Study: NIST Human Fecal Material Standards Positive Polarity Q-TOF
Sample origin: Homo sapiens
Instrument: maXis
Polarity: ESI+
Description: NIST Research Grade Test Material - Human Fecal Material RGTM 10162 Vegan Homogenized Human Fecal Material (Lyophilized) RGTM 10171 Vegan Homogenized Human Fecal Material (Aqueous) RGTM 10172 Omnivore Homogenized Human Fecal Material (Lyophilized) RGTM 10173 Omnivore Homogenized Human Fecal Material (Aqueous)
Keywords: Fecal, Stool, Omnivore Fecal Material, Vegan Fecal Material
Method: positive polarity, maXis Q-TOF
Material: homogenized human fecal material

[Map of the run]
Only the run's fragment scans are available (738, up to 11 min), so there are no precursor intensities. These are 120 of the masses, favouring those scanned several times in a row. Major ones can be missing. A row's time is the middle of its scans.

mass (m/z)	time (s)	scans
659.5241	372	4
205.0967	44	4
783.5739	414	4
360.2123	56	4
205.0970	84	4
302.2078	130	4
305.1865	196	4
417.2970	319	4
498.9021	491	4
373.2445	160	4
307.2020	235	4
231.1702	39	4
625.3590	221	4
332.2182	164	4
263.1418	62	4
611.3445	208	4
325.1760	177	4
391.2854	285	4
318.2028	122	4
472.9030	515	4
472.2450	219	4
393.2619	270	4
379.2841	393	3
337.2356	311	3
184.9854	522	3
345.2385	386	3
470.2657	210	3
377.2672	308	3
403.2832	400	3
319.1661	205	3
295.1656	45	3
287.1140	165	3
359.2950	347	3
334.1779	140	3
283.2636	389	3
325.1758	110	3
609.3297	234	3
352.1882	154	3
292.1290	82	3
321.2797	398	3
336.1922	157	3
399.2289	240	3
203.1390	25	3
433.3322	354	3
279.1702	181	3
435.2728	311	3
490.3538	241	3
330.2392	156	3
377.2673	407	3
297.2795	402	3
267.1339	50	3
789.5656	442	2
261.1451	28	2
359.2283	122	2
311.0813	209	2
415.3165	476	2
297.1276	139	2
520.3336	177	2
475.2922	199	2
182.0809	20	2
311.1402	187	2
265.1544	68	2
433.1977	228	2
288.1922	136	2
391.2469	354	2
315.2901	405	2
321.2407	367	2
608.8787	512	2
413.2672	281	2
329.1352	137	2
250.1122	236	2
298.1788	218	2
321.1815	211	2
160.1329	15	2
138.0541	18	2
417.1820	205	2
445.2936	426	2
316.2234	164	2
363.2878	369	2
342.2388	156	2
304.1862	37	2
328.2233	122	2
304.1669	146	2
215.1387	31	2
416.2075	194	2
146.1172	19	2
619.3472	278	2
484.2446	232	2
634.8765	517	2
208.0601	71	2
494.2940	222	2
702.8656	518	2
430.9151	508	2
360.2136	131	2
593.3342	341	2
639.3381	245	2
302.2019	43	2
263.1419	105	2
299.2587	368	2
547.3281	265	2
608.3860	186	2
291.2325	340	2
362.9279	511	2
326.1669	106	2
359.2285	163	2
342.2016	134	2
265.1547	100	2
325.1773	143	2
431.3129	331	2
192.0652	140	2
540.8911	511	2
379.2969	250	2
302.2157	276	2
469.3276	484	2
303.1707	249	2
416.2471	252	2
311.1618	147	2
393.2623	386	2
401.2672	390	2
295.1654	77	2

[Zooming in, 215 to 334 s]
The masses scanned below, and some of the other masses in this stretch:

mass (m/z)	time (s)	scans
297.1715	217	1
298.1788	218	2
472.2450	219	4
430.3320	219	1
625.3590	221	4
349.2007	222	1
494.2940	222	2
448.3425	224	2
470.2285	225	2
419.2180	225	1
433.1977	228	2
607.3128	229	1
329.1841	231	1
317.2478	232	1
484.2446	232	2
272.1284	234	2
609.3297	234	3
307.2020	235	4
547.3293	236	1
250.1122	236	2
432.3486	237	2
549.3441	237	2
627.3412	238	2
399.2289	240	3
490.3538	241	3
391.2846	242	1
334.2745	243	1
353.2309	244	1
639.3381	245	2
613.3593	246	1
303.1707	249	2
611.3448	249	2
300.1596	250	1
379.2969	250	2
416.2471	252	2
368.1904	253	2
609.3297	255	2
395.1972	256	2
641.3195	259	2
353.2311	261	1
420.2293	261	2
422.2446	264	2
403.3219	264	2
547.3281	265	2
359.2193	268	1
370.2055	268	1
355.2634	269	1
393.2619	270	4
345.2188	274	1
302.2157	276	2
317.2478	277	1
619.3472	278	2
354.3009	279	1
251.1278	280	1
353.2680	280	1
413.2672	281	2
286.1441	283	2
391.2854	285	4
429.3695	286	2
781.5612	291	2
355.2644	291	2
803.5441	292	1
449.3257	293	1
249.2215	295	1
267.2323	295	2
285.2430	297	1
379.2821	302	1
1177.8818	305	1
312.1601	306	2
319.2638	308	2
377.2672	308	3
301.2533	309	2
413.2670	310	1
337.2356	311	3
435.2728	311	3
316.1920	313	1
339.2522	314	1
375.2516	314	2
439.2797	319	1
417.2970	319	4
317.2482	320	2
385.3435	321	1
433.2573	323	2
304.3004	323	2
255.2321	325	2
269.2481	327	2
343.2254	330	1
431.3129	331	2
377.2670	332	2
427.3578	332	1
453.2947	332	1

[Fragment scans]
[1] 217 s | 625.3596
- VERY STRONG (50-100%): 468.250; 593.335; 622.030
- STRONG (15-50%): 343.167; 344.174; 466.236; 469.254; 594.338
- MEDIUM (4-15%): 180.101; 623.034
Likely formula C34H48N4O7 ([M+H]+, ion C34H49N4O7+). Class: Tetrapyrroles and derivatives.
Annotated peaks:
- 593.335 C33H45N4O6+ (loss of CH4O)
- 466.236 C31H32NO3+
- 344.174 C22H22N3O+
- 180.101 C10H14NO2+

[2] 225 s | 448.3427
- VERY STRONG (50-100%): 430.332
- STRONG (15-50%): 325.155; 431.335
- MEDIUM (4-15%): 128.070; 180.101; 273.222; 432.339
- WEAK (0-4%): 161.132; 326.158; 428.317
The ion is C27H46NO4+. Class: Steroids and steroid derivatives.
Annotated peaks:
- 430.332 C27H44NO3+ (loss of H2O)
- 273.222 C19H29O+ (loss of C8H17NO3)
- 180.101 C10H14NO2+
- 128.070 C6H10NO2+

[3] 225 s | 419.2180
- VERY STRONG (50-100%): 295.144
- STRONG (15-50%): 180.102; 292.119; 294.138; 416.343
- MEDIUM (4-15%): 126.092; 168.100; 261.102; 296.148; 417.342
Low-mass fragments fit 126.092 C7H12NO+.

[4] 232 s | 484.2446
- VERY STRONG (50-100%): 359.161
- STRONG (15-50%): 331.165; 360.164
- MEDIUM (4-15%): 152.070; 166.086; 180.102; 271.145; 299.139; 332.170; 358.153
Likely formula C26H33N3O6 ([M+H]+, ion C26H34N3O6+). Class: Tetrapyrroles and derivatives.
Annotated peaks:
- 331.165 C18H23N2O4+ (loss of C8H11NO2)
- 299.139 C17H19N2O3+ (loss of C9H15NO3)
- 271.145 C16H19N2O2+
- 180.102 C10H14NO2+
- 166.086 C9H12NO2+
- 152.070 C8H10NO2+

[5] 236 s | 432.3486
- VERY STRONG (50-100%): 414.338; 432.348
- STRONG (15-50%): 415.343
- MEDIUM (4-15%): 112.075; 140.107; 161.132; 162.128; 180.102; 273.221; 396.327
Likely formula C27H45NO3 ([M+H]+, ion C27H46NO3+). Class: Steroids and steroid derivatives.
Chance of each structure for C27H45NO3 [M+H]+:
- CC1CNC2C(C)C3C(CC4C5CCC6CC(O)CCC6(C)C5CCC43C)OC2(O)C1 35%
- CC1CNC2(CC1O)OC1CC3C4CCC5CC(O)CCC5(C)C4CCC3(C)C1C2C 6%
- Peimine, CC1CCC2N(C1)CC1C3CC4C(CC(O)C5CC(O)CCC54C)C3CCC1C2(C)O 3%
- something else 56%
Annotated peaks:
- 432.348 C27H46NO3+ precursor
- 414.338 C27H44NO2+ (loss of H2O)
- 273.221 C19H29O+ (loss of C8H17NO2)
- 180.102 C10H14NO2+
- 162.128 C11H16N+
- 161.132 C12H17+
- 140.107 C8H14NO+
- 112.075 C6H10NO+

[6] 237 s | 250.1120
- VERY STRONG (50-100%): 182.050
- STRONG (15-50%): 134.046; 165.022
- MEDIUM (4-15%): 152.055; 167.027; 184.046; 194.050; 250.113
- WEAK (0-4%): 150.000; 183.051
Likely formula C11H15N5S ([M+H]+, ion C11H16N5S+). Class: Imidazopyrimidines.
Chance of each structure for C11H15N5S [M+H]+:
- N-(3-methylbut-2-enyl)-2-methylsulfanyl-7H-purin-6-amine, CSc1nc(NCC=C(C)C)c2[nH]cnc2n1 34%
- something else 66%
Annotated peaks:
- 250.113 C11H16N5S+ precursor
- 194.050 C7H8N5S+ (loss of C4H8)
- 182.050 C6H8N5S+ (loss of C5H8)
- 165.022 C6H5N4S+ (loss of C5H11N)
- 134.046 C5H4N5+ (loss of C6H12S)

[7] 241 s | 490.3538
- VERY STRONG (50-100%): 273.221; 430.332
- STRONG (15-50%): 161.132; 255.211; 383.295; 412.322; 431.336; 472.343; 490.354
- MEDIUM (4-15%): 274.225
The ion is C29H48NO5+. Class: Steroids and steroid derivatives.
Annotated peaks:
- 490.354 C29H48NO5+ precursor
- 472.343 C29H46NO4+ (loss of H2O)
- 430.332 C27H44NO3+ (loss of C2H4O2)
- 412.322 C27H42NO2+ (loss of C2H6O3)
- 383.295 C26H39O2+ (loss of C3H9NO3)
- 273.221 C19H29O+
- 255.211 C19H27+
- 161.132 C12H17+

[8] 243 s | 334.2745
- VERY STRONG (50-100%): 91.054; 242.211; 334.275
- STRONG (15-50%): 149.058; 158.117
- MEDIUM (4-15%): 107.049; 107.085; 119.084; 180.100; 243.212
Likely formula C21H36NO2 ([M]+, ion C21H36NO2+).
Annotated peaks:
- 334.275 C21H36NO2+ precursor
- 242.211 C14H28NO2+ (loss of C7H8)
- 158.117 C8H16NO2+ (loss of C13H20)
- 119.084 C9H11+
- 107.085 C8H11+
- 107.049 C7H7O+
- 91.054 C7H7+

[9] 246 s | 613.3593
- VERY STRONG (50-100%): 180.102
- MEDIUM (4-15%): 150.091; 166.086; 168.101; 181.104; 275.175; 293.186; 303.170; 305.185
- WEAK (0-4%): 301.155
The ion is C33H49N4O7+. Class: Tetrapyrroles and derivatives.
Annotated peaks:
- 305.185 C17H25N2O3+
- 303.170 C17H23N2O3+
- 293.186 C16H25N2O3+
- 275.175 C16H23N2O2+
- 180.102 C10H14NO2+
- 168.101 C9H14NO2+
- 166.086 C9H12NO2+
- 150.091 C9H12NO+

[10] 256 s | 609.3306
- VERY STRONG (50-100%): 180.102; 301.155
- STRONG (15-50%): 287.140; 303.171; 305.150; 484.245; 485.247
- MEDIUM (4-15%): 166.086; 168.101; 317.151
Likely formula C33H44N4O7 ([M+H]+, ion C33H45N4O7+). Class: Tetrapyrroles and derivatives.
Chance of each structure for C33H44N4O7 [M+H]+:
- CCC1=C(C)C(Cc2[nH]c(Cc3[nH]c(CC4NC(=O)C(C)=C4CCO)c(C)c3CCC(=O)O)c(CCC(=O)O)c2C)NC1=O 13%
- something else 87%
Annotated peaks:
- 305.150 C16H21N2O4+
- 303.171 C17H23N2O3+
- 301.155 C17H21N2O3+
- 287.140 C16H19N2O3+
- 180.102 C10H14NO2+
- 168.101 C9H14NO2+
- 166.086 C9H12NO2+

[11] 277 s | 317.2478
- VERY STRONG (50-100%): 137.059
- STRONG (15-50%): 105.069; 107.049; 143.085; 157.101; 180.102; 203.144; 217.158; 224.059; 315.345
The ion is C21H33O2+.
Annotated peaks:
- 217.158 C15H21O+ (loss of C6H12O)
- 157.101 C12H13+ (loss of C9H20O2)
- 143.085 C11H11+ (loss of C10H22O2)
- 137.059 C8H9O2+ (loss of C13H24)
- 107.049 C7H7O+
- 105.069 C8H9+

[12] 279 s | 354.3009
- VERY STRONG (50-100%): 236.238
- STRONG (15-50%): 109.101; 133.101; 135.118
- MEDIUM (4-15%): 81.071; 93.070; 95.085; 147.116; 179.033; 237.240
Likely formula C21H39NO3 ([M+H]+, ion C21H40NO3+).
Annotated peaks:
- 236.238 C16H30N+ (loss of C5H10O3)
- 147.116 C11H15+
- 133.101 C10H13+
- 109.101 C8H13+
- 95.085 C7H11+
- 93.070 C7H9+
- 81.071 C6H9+

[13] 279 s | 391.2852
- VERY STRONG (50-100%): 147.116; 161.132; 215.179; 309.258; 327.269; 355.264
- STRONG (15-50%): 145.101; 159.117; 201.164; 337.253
The ion is C24H39O4+. Class: Steroids and steroid derivatives.
Annotated peaks:
- 337.253 C24H33O+ (loss of 3 H2O)
- 309.258 C23H33+
- 215.179 C16H23+ (loss of C8H16O4)
- 201.164 C15H21+ (loss of C9H18O4)
- 161.132 C12H17+
- 159.117 C12H15+
- 147.116 C11H15+
- 145.101 C11H13+

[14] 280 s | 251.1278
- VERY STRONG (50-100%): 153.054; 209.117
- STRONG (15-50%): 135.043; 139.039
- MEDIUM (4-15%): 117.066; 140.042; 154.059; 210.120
Likely formula C14H18O4 ([M+H]+, ion C14H19O4+).
Annotated peaks:
- 209.117 C12H17O3+ (loss of C2H2O)
- 153.054 C8H9O3+ (loss of C6H10O)
- 139.039 C7H7O3+ (loss of C7H12O)
- 135.043 C8H7O2+ (loss of C6H12O2)

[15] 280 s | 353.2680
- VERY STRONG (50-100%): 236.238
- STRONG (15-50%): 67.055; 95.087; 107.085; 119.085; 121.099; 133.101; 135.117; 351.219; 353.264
The ion is C21H37O4+.

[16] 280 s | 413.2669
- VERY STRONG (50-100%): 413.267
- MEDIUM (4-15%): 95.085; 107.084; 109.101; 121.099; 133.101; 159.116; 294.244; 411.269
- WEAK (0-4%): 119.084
The ion is C24H38NaO4+. Class: Steroids and steroid derivatives. This ion alone may not settle the call.
Annotated peaks:
- 413.267 C24H38NaO4+ precursor
- 159.116 C12H15+
- 133.101 C10H13+
- 109.101 C8H13+
- 107.084 C8H11+
- 95.085 C7H11+

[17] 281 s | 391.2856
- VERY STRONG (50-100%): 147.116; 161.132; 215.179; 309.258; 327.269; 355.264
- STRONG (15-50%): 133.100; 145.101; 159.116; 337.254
12-Ketolithocholic acid, C24H38O4, [M+H]+, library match (level 2). SMILES CC(CCC(=O)O)C1CCC2C3CCC4CC(O)CCC4(C)C3CC(=O)C12C. Compound class: Lipids and lipid-like molecules > Steroids and steroid derivatives.
Annotated peaks:
- 355.264 C24H35O2+ (loss of 2 H2O)
- 309.258 C23H33+
- 215.179 C16H23+ (loss of C8H16O4)
- 161.132 C12H17+
- 159.116 C12H15+
- 147.116 C11H15+
- 145.101 C11H13+
- 133.100 C10H13+

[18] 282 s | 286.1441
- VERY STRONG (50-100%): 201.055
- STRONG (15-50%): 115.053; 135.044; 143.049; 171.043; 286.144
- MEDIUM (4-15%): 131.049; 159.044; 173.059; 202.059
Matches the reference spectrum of Piperine. Formula C17H19NO3, ion [M+H]+, structure O=C(C=CC=Cc1ccc2c(c1)OCO2)N1CCCCC1. Compound class: Alkaloids and derivatives.
Annotated peaks:
- 286.144 C17H20NO3+ precursor
- 201.055 C12H9O3+ (*C(=O)C=CC=Cc1ccc2c(c1)OCO2)
- 173.059 C11H9O2+ (*C=CC=Cc1ccc2c(c1)OCO2)
- 171.043 C11H7O2+ (loss of C6H13NO)
- 159.044 C10H7O2+ (loss of C7H13NO)
- 143.049 C10H7O+ (loss of C7H13NO2)
- 135.044 C8H7O2+ (loss of C9H13NO)
- 115.053 C9H7+ (loss of C8H13NO3)

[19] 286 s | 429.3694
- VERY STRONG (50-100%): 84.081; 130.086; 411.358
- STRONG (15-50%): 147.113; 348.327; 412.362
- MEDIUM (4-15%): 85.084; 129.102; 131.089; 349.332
Tentatively 6-amino-2-(12-hydroxyoctadecanoylamino)hexanoic acid, CCCCCCC(O)CCCCCCCCCCC(=O)NC(CCCCN)C(=O)O or a related isomer (C24H48N2O4, [M+H]+). Class: Carboxylic acids and derivatives.
Chance of each structure for C24H48N2O4 [M+H]+:
- 6-amino-2-(12-hydroxyoctadecanoylamino)hexanoic acid, CCCCCCC(O)CCCCCCCCCCC(=O)NC(CCCCN)C(=O)O 26%
- CCCCCCC(O)CCCCCCCCCCC(=O)NCCCCC(N)C(=O)O (in silico) 3%
- something else 71%
Annotated peaks:
- 411.358 C24H47N2O3+ (loss of H2O)
- 348.327 C23H42NO+
- 147.113 C6H15N2O2+
- 130.086 C6H12NO2+
- 129.102 C6H13N2O+
- 84.081 C5H10N+

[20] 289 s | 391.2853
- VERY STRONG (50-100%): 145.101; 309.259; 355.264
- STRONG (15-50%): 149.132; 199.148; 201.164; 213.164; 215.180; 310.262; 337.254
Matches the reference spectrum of 12-Ketolithocholic acid. Formula C24H38O4, ion [M+H]+, structure CC(CCC(=O)O)C1CCC2C3CCC4CC(O)CCC4(C)C3CC(=O)C12C. Class: Steroids and steroid derivatives.
Annotated peaks:
- 355.264 C24H35O2+ (loss of 2 H2O)
- 309.259 C23H33+
- 215.180 C16H23+ (loss of C8H16O4)
- 213.164 C16H21+ (loss of C8H18O4)
- 201.164 C15H21+ (loss of C9H18O4)
- 199.148 C15H19+ (loss of C9H20O4)
- 149.132 C11H17+
- 145.101 C11H13+

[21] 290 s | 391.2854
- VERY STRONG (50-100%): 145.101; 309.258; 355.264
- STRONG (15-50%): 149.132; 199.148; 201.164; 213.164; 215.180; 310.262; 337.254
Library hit: 12-Ketolithocholic acid; C24H38O4; [M+H]+; CC(CCC(=O)O)C1CCC2C3CCC4CC(O)CCC4(C)C3CC(=O)C12C. Class: Lipids and lipid-like molecules > Steroids and steroid derivatives.
Annotated peaks:
- 309.258 C23H33+
- 215.180 C16H23+ (loss of C8H16O4)
- 213.164 C16H21+ (loss of C8H18O4)
- 201.164 C15H21+ (loss of C9H18O4)
- 199.148 C15H19+ (loss of C9H20O4)
- 149.132 C11H17+
- 145.101 C11H13+

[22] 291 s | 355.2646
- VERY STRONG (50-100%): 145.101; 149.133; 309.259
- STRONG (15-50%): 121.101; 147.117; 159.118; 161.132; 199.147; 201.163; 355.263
The ion is C24H35O2+. Class: Steroids and steroid derivatives. May be an in-source fragment.
Annotated peaks:
- 355.263 C24H35O2+ precursor
- 201.163 C15H21+ (loss of C9H14O2)
- 199.147 C15H19+ (loss of C9H16O2)
- 161.132 C12H17+ (loss of C12H18O2)
- 149.133 C11H17+
- 147.117 C11H15+
- 145.101 C11H13+
- 121.101 C9H13+

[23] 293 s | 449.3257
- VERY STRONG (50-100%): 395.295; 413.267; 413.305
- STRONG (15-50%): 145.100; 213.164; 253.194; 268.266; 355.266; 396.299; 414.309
The ion is C27H45O5+. Class: Steroids and steroid derivatives.
Annotated peaks:
- 413.305 C27H41O3+ (loss of 2 H2O)
- 395.295 C27H39O2+ (loss of 3 H2O)
- 213.164 C16H21+
- 145.100 C11H13+

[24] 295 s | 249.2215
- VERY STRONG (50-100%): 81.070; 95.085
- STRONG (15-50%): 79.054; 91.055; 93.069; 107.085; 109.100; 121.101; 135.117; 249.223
The ion is C17H29O+.
Annotated peaks:
- 249.223 C17H29O+ precursor
- 135.117 C10H15+ (loss of C7H14O)
- 121.101 C9H13+ (loss of C8H16O)
- 109.100 C8H13+ (loss of C9H16O)
- 107.085 C8H11+ (loss of C9H18O)
- 95.085 C7H11+ (loss of C10H18O)
- 93.069 C7H9+ (loss of C10H20O)
- 81.070 C6H9+ (loss of C11H20O)
- 79.054 C6H7+ (loss of C11H22O)

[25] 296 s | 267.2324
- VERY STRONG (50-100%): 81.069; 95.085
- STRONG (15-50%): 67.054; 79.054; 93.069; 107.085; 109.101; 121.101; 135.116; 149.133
The ion is C17H31O2+.
Annotated peaks:
- 149.133 C11H17+ (loss of C6H14O2)
- 135.116 C10H15+ (loss of C7H16O2)
- 121.101 C9H13+ (loss of C8H18O2)
- 109.101 C8H13+ (loss of C9H18O2)
- 107.085 C8H11+ (loss of C9H20O2)
- 95.085 C7H11+ (loss of C10H20O2)
- 93.069 C7H9+ (loss of C10H22O2)
- 81.069 C6H9+ (loss of C11H22O2)
- 79.054 C6H7+ (loss of C11H24O2)
- 67.054 C5H7+

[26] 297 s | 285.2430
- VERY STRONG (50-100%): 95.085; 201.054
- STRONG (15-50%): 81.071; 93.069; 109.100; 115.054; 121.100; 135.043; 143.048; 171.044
The ion is C17H33O3+.
Annotated peaks:
- 121.100 C9H13+
- 109.100 C8H13+ (loss of C9H20O3)
- 95.085 C7H11+ (loss of C10H22O3)
- 93.069 C7H9+
- 81.071 C6H9+

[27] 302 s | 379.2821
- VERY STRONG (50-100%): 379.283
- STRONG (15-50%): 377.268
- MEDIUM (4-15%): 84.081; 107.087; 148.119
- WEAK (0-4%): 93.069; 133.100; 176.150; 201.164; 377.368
Low-mass fragments fit 133.100 C10H13+, 93.069 C7H9+, 84.081 C5H10N+. Commonly read as 84.081 (lysine or pipecolate immonium), though other structures fit.

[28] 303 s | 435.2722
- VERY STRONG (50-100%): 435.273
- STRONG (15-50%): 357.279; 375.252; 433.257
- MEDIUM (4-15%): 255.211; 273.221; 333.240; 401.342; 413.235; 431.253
Not annotated.

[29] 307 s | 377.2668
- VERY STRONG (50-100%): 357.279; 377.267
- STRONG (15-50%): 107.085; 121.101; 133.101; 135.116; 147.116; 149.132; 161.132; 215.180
Best ion formula, uncertain: C23H37O4+.
Annotated peaks:
- 377.267 C23H37O4+ precursor
- 215.180 C16H23+ (loss of C7H14O4)
- 161.132 C12H17+
- 149.132 C11H17+
- 147.116 C11H15+
- 135.116 C10H15+
- 133.101 C10H13+
- 121.101 C9H13+
- 107.085 C8H11+

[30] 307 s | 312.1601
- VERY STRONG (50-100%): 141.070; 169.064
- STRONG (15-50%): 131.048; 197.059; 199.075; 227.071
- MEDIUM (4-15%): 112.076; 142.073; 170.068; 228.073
The ion is C19H22NO3+. Class: Benzodioxoles.
Annotated peaks:
- 227.071 C14H11O3+ (loss of C5H11N)
- 199.075 C13H11O2+ (loss of C6H11NO)
- 197.059 C13H9O2+ (loss of C6H13NO)
- 169.064 C12H9O+ (loss of C7H13NO2)
- 141.070 C11H9+ (loss of C8H13NO3)
- 131.048 C9H7O+ (loss of C10H15NO2)
- 112.076 C6H10NO+

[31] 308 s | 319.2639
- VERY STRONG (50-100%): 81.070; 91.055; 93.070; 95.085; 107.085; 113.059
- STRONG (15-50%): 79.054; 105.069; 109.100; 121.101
The ion is C21H35O2+.
Annotated peaks:
- 121.101 C9H13+ (loss of C12H22O2)
- 113.059 C6H9O2+
- 109.100 C8H13+
- 107.085 C8H11+
- 105.069 C8H9+
- 95.085 C7H11+
- 93.070 C7H9+
- 91.055 C7H7+
- 81.070 C6H9+
- 79.054 C6H7+

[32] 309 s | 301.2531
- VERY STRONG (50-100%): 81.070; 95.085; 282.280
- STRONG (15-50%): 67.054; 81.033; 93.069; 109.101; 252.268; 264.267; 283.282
Best ion formula, uncertain: C21H33O+.
Annotated peaks:
- 109.101 C8H13+ (loss of C13H20O)
- 95.085 C7H11+
- 93.069 C7H9+
- 81.070 C6H9+
- 81.033 C5H5O+
- 67.054 C5H7+

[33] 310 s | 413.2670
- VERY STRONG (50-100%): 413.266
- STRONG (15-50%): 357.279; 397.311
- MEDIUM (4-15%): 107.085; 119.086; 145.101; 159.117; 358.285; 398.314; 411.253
Best ion formula, uncertain: C24H38NaO4+. Class: Steroids and steroid derivatives.
Chance of each structure for C24H38O4 [M+Na]+:
- Apocholic acid, CC(CCC(=O)O)C1CCC2=C3CCC4CC(O)CCC4(C)C3CC(O)C21C 46%
- something else 54%
Annotated peaks:
- 413.266 C24H38NaO4+ precursor
- 145.101 C11H13+
- 119.086 C9H11+
- 107.085 C8H11+

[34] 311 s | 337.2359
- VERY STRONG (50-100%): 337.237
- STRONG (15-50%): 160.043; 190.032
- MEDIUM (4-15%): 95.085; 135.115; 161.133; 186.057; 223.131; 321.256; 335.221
Best ion formula, uncertain: C20H33O4+. This scan alone may not settle the call.

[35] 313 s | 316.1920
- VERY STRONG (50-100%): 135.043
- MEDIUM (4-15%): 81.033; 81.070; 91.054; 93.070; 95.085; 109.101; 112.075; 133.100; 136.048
Tentatively piperettine, O=C(CCCCC=Cc1ccc2c(c1)OCO2)N1CCCCC1 (C19H25NO3, [M+H]+).
Chance of each structure for C19H25NO3 [M+H]+:
- piperettine, O=C(CCCCC=Cc1ccc2c(c1)OCO2)N1CCCCC1 52%
- CCC(C=CC(=O)N1CCCCC1)Cc1ccc2c(c1)OCO2 3%
- something else 45%
Annotated peaks:
- 135.043 C8H7O2+ (loss of C11H19NO)
- 133.100 C10H13+ (loss of C9H13NO3)
- 112.075 C6H10NO+
- 109.101 C8H13+
- 95.085 C7H11+
- 93.070 C7H9+
- 91.054 C7H7+
- 81.070 C6H9+
- 81.033 C5H5O+

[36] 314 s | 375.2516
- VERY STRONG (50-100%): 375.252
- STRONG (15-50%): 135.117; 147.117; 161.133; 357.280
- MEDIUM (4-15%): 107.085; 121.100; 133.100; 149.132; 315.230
Best ion formula, uncertain: C23H35O4+.
Annotated peaks:
- 375.252 C23H35O4+ precursor
- 315.230 C21H31O2+ (loss of C2H4O2)
- 161.133 C12H17+
- 149.132 C11H17+
- 147.117 C11H15+
- 135.117 C10H15+
- 133.100 C10H13+
- 121.100 C9H13+
- 107.085 C8H11+

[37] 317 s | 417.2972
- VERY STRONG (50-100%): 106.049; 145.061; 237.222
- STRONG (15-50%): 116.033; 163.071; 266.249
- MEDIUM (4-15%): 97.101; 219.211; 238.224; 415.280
Likely formula C21H40N2O6 ([M+H]+, ion C21H41N2O6+). Class: Carboxylic acids and derivatives.
Chance of each structure for C21H40N2O6 [M+H]+:
- CCCCCCCCCCCCCC(O)CC(=O)NCC(=O)NC(CO)C(=O)O (in silico) 13%
- CC(C)CCCCCCCCCCC(O)CC(=O)NCC(=O)NC(CO)C(=O)O (in silico) 7%
- something else 80%
Annotated peaks:
- 266.249 C17H32NO+ (loss of C4H9NO5)
- 237.222 C16H29O+ (loss of C5H12N2O5)
- 219.211 C16H27+ (loss of C5H14N2O6)
- 163.071 C5H11N2O4+
- 145.061 C5H9N2O3+
- 116.033 C4H6NO3+
- 106.049 C3H8NO3+
- 97.101 C7H13+

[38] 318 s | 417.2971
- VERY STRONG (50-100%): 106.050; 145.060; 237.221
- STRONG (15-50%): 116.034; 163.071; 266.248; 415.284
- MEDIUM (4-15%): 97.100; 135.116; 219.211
Likely formula C21H40N2O6 ([M+H]+, ion C21H41N2O6+). Class: Carboxylic acids and derivatives.
Chance of each structure for C21H40N2O6 [M+H]+:
- CCCCCCCCCCCCCC(O)CC(=O)NCC(=O)NC(CO)C(=O)O (in silico) 13%
- CC(C)CCCCCCCCCCC(O)CC(=O)NCC(=O)NC(CO)C(=O)O (in silico) 7%
- something else 80%
Annotated peaks:
- 266.248 C17H32NO+ (loss of C4H9NO5)
- 237.221 C16H29O+ (loss of C5H12N2O5)
- 219.211 C16H27+ (loss of C5H14N2O6)
- 163.071 C5H11N2O4+
- 145.060 C5H9N2O3+
- 135.116 C10H15+
- 116.034 C4H6NO3+
- 106.050 C3H8NO3+
- 97.100 C7H13+

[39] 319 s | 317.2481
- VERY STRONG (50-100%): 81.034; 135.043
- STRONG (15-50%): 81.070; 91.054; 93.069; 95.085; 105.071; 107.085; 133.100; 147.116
The ion is C21H33O2+.
Chance of each structure for C21H32O2 [M+H]+:
- CCCCCC(=O)C=CC=CCCCCCCCc1ccco1 (in silico) 11%
- something else 89%
Annotated peaks:
- 147.116 C11H15+ (loss of C10H18O2)
- 135.043 C8H7O2+ (loss of C13H26)
- 133.100 C10H13+ (loss of C11H20O2)
- 107.085 C8H11+
- 105.071 C8H9+
- 95.085 C7H11+
- 93.069 C7H9+
- 91.054 C7H7+
- 81.070 C6H9+
- 81.034 C5H5O+

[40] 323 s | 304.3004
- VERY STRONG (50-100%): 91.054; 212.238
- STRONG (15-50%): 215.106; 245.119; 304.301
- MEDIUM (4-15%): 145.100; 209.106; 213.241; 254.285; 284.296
[M]+ of C21H38N: Benzododecinium, CCCCCCCCCCCC[N+](C)(C)Cc1ccccc1, or an isomer much like it. Class: Benzene and substituted derivatives.
Annotated peaks:
- 304.301 C21H38N+ precursor
- 254.285 C17H36N+ (loss of C4H2)
- 212.238 C14H30N+ (loss of C7H8)
- 145.100 C11H13+
- 91.054 C7H7+

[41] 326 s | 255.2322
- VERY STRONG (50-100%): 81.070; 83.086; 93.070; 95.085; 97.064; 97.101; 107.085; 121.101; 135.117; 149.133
The ion is C16H31O2+. Class: Fatty Acyls.
Annotated peaks:
- 135.117 C10H15+
- 121.101 C9H13+
- 107.085 C8H11+
- 97.101 C7H13+ (loss of C9H18O2)
- 97.064 C6H9O+ (loss of C10H22O)
- 95.085 C7H11+ (loss of C9H20O2)
- 93.070 C7H9+
- 83.086 C6H11+ (loss of C10H20O2)
- 81.070 C6H9+ (loss of C10H22O2)

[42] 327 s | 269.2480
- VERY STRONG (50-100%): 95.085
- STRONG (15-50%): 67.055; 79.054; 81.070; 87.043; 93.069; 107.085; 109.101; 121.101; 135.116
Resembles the [M+H-H2O]+ spectrum of Avocadene 1-acetate (C=CCCCCCCCCCCCC(O)CC(O)COC(C)=O, m/z 311.2581); the precursor differs by -C2H2O. That gives C17H33O2+. The formula is firmer than the structure.
Annotated peaks:
- 135.116 C10H15+
- 121.101 C9H13+
- 109.101 C8H13+ (loss of C9H20O2)
- 107.085 C8H11+
- 95.085 C7H11+ (loss of C10H22O2)
- 93.069 C7H9+
- 87.043 C4H7O2+ (loss of C13H26)
- 81.070 C6H9+ (loss of C11H24O2)
- 79.054 C6H7+

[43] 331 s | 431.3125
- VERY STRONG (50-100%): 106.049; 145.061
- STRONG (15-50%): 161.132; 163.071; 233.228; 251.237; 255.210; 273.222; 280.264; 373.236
Likely formula C22H42N2O6 ([M+H]+, ion C22H43N2O6+). Class: Carboxylic acids and derivatives.
Annotated peaks:
- 280.264 C18H34NO+ (loss of C4H9NO5)
- 255.210 C19H27+
- 251.237 C17H31O+ (loss of C5H12N2O5)
- 163.071 C5H11N2O4+
- 161.132 C12H17+
- 145.061 C5H9N2O3+
- 106.049 C3H8NO3+

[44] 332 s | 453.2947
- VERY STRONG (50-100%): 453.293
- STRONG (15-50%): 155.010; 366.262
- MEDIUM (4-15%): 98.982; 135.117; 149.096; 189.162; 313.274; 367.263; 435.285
Appears at about the same time as scan 43, and together they fit one molecule, C22H42N2O6, as [M+H]+ there and [M+Na]+ here. Tentatively N-3-hydroxy-13-methyl-hexadecanoyl glycyl-serine, CC(C)CCCCCCCCCCCC(O)CC(=O)NCC(=O)NC(CO)C(=O)O or a related isomer (C22H42N2O6, [M+Na]+). Class: Carboxylic acids and derivatives. This ion alone may not settle the call.
Annotated peaks:
- 453.293 C22H42N2NaO6+ precursor
- 313.274 C19H37O3+ (loss of C3H5N2NaO3)
- 189.162 C14H21+
- 149.096 C10H13O+
- 135.117 C10H15+

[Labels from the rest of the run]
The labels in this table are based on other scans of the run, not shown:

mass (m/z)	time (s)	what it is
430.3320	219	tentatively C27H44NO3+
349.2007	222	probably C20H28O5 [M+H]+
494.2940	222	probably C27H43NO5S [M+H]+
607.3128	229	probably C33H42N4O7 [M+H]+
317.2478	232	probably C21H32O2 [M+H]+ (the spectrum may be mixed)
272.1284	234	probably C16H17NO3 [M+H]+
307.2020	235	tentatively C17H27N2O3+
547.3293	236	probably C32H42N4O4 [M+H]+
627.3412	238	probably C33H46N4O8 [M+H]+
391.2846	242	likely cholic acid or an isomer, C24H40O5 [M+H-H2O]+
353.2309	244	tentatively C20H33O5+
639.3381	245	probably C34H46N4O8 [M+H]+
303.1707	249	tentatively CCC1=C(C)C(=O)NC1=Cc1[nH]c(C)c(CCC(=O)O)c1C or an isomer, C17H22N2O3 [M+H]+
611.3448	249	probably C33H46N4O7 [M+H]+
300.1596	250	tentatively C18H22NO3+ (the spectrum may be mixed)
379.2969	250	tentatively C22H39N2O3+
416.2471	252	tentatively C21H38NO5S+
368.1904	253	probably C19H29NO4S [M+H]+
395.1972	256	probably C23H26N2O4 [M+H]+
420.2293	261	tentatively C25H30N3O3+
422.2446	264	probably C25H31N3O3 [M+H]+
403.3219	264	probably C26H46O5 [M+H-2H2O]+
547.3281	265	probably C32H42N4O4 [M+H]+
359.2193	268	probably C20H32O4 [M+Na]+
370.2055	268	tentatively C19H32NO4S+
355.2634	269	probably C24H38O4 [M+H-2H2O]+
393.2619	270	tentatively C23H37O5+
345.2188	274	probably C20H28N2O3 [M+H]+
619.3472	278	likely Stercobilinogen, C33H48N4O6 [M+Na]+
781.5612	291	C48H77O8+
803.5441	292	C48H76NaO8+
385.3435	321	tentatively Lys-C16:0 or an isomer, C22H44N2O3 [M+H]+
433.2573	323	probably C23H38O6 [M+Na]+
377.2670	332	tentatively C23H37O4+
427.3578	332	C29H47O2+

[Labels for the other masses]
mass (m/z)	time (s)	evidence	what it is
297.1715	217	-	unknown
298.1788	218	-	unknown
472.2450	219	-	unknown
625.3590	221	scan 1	probably C34H48N4O7 [M+H]+
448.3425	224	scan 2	C27H46NO4+
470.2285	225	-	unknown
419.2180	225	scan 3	unknown
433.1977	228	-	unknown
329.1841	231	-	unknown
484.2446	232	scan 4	probably C26H33N3O6 [M+H]+
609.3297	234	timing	probably [M+H-H2O]+ of the molecule that gives 627.3412 (C33H46N4O8)
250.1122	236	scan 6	probably C11H15N5S [M+H]+
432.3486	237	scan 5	probably C27H45NO3 [M+H]+
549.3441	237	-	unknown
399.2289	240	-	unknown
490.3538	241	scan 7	C29H48NO5+
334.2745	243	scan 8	probably C21H36NO2 [M]+
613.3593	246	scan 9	C33H49N4O7+
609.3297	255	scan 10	probably C33H44N4O7 [M+H]+
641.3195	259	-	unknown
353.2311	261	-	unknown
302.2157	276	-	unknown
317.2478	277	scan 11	C21H33O2+
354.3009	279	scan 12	probably C21H39NO3 [M+H]+
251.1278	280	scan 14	probably C14H18O4 [M+H]+
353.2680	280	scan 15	probably C21H37O4+
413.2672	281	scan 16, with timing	probably [M+Na]+ of the molecule that gives 391.2854 (putatively 12-Ketolithocholic acid)
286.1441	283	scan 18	putatively Piperine, C17H19NO3 [M+H]+
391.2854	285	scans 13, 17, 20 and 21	putatively 12-Ketolithocholic acid, C24H38O4 [M+H]+
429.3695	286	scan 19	tentatively 6-amino-2-(12-hydroxyoctadecanoylamino)hexanoic acid or an isomer, C24H48N2O4 [M+H]+
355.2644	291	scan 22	C24H35O2+
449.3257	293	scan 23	C27H45O5+
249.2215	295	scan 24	C17H29O+
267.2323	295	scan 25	C17H31O2+
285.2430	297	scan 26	C17H33O3+
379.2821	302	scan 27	unknown
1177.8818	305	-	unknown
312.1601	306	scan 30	C19H22NO3+
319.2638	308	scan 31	C21H35O2+
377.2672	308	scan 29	tentatively C23H37O4+
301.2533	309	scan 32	tentatively C21H33O+
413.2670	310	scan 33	tentatively C24H38NaO4+
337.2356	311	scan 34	tentatively C20H33O4+
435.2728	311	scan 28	unknown
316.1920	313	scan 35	tentatively piperettine, C19H25NO3 [M+H]+
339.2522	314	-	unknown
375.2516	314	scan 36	tentatively C23H35O4+
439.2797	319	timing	probably [M+Na]+ of the molecule that gives 417.2970 (C21H40N2O6)
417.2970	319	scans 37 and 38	probably C21H40N2O6 [M+H]+
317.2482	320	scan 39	C21H33O2+
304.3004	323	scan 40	Benzododecinium or an isomer, C21H38N [M]+, usually a lab contaminant
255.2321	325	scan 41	C16H31O2+
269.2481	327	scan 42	C17H33O2+
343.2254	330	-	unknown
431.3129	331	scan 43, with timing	probably [M+H]+ of the molecule that gives 453.2947 (C22H42N2O6)
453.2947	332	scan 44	tentatively N-3-hydroxy-13-methyl-hexadecanoyl glycyl-serine or an isomer, C22H42N2O6 [M+Na]+

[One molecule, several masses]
- At 238 s, 2 masses probably come from one molecule, C33H46N4O8: 627.3412 [M+H]+ and 609.3297 [M+H-H2O]+.
- At 285 s, 2 masses probably come from one molecule, putatively 12-Ketolithocholic acid (C24H38O4): 391.2854 [M+H]+ and 413.2672 [M+Na]+.
- At 319 s, 2 masses probably come from one molecule, C21H40N2O6: 417.2970 [M+H]+ and 439.2797 [M+Na]+.
- At 332 s, 2 masses probably come from one molecule, tentatively N-3-hydroxy-13-methyl-hexadecanoyl glycyl-serine or an isomer (C22H42N2O6): 453.2947 [M+Na]+ and 431.3129 [M+H]+.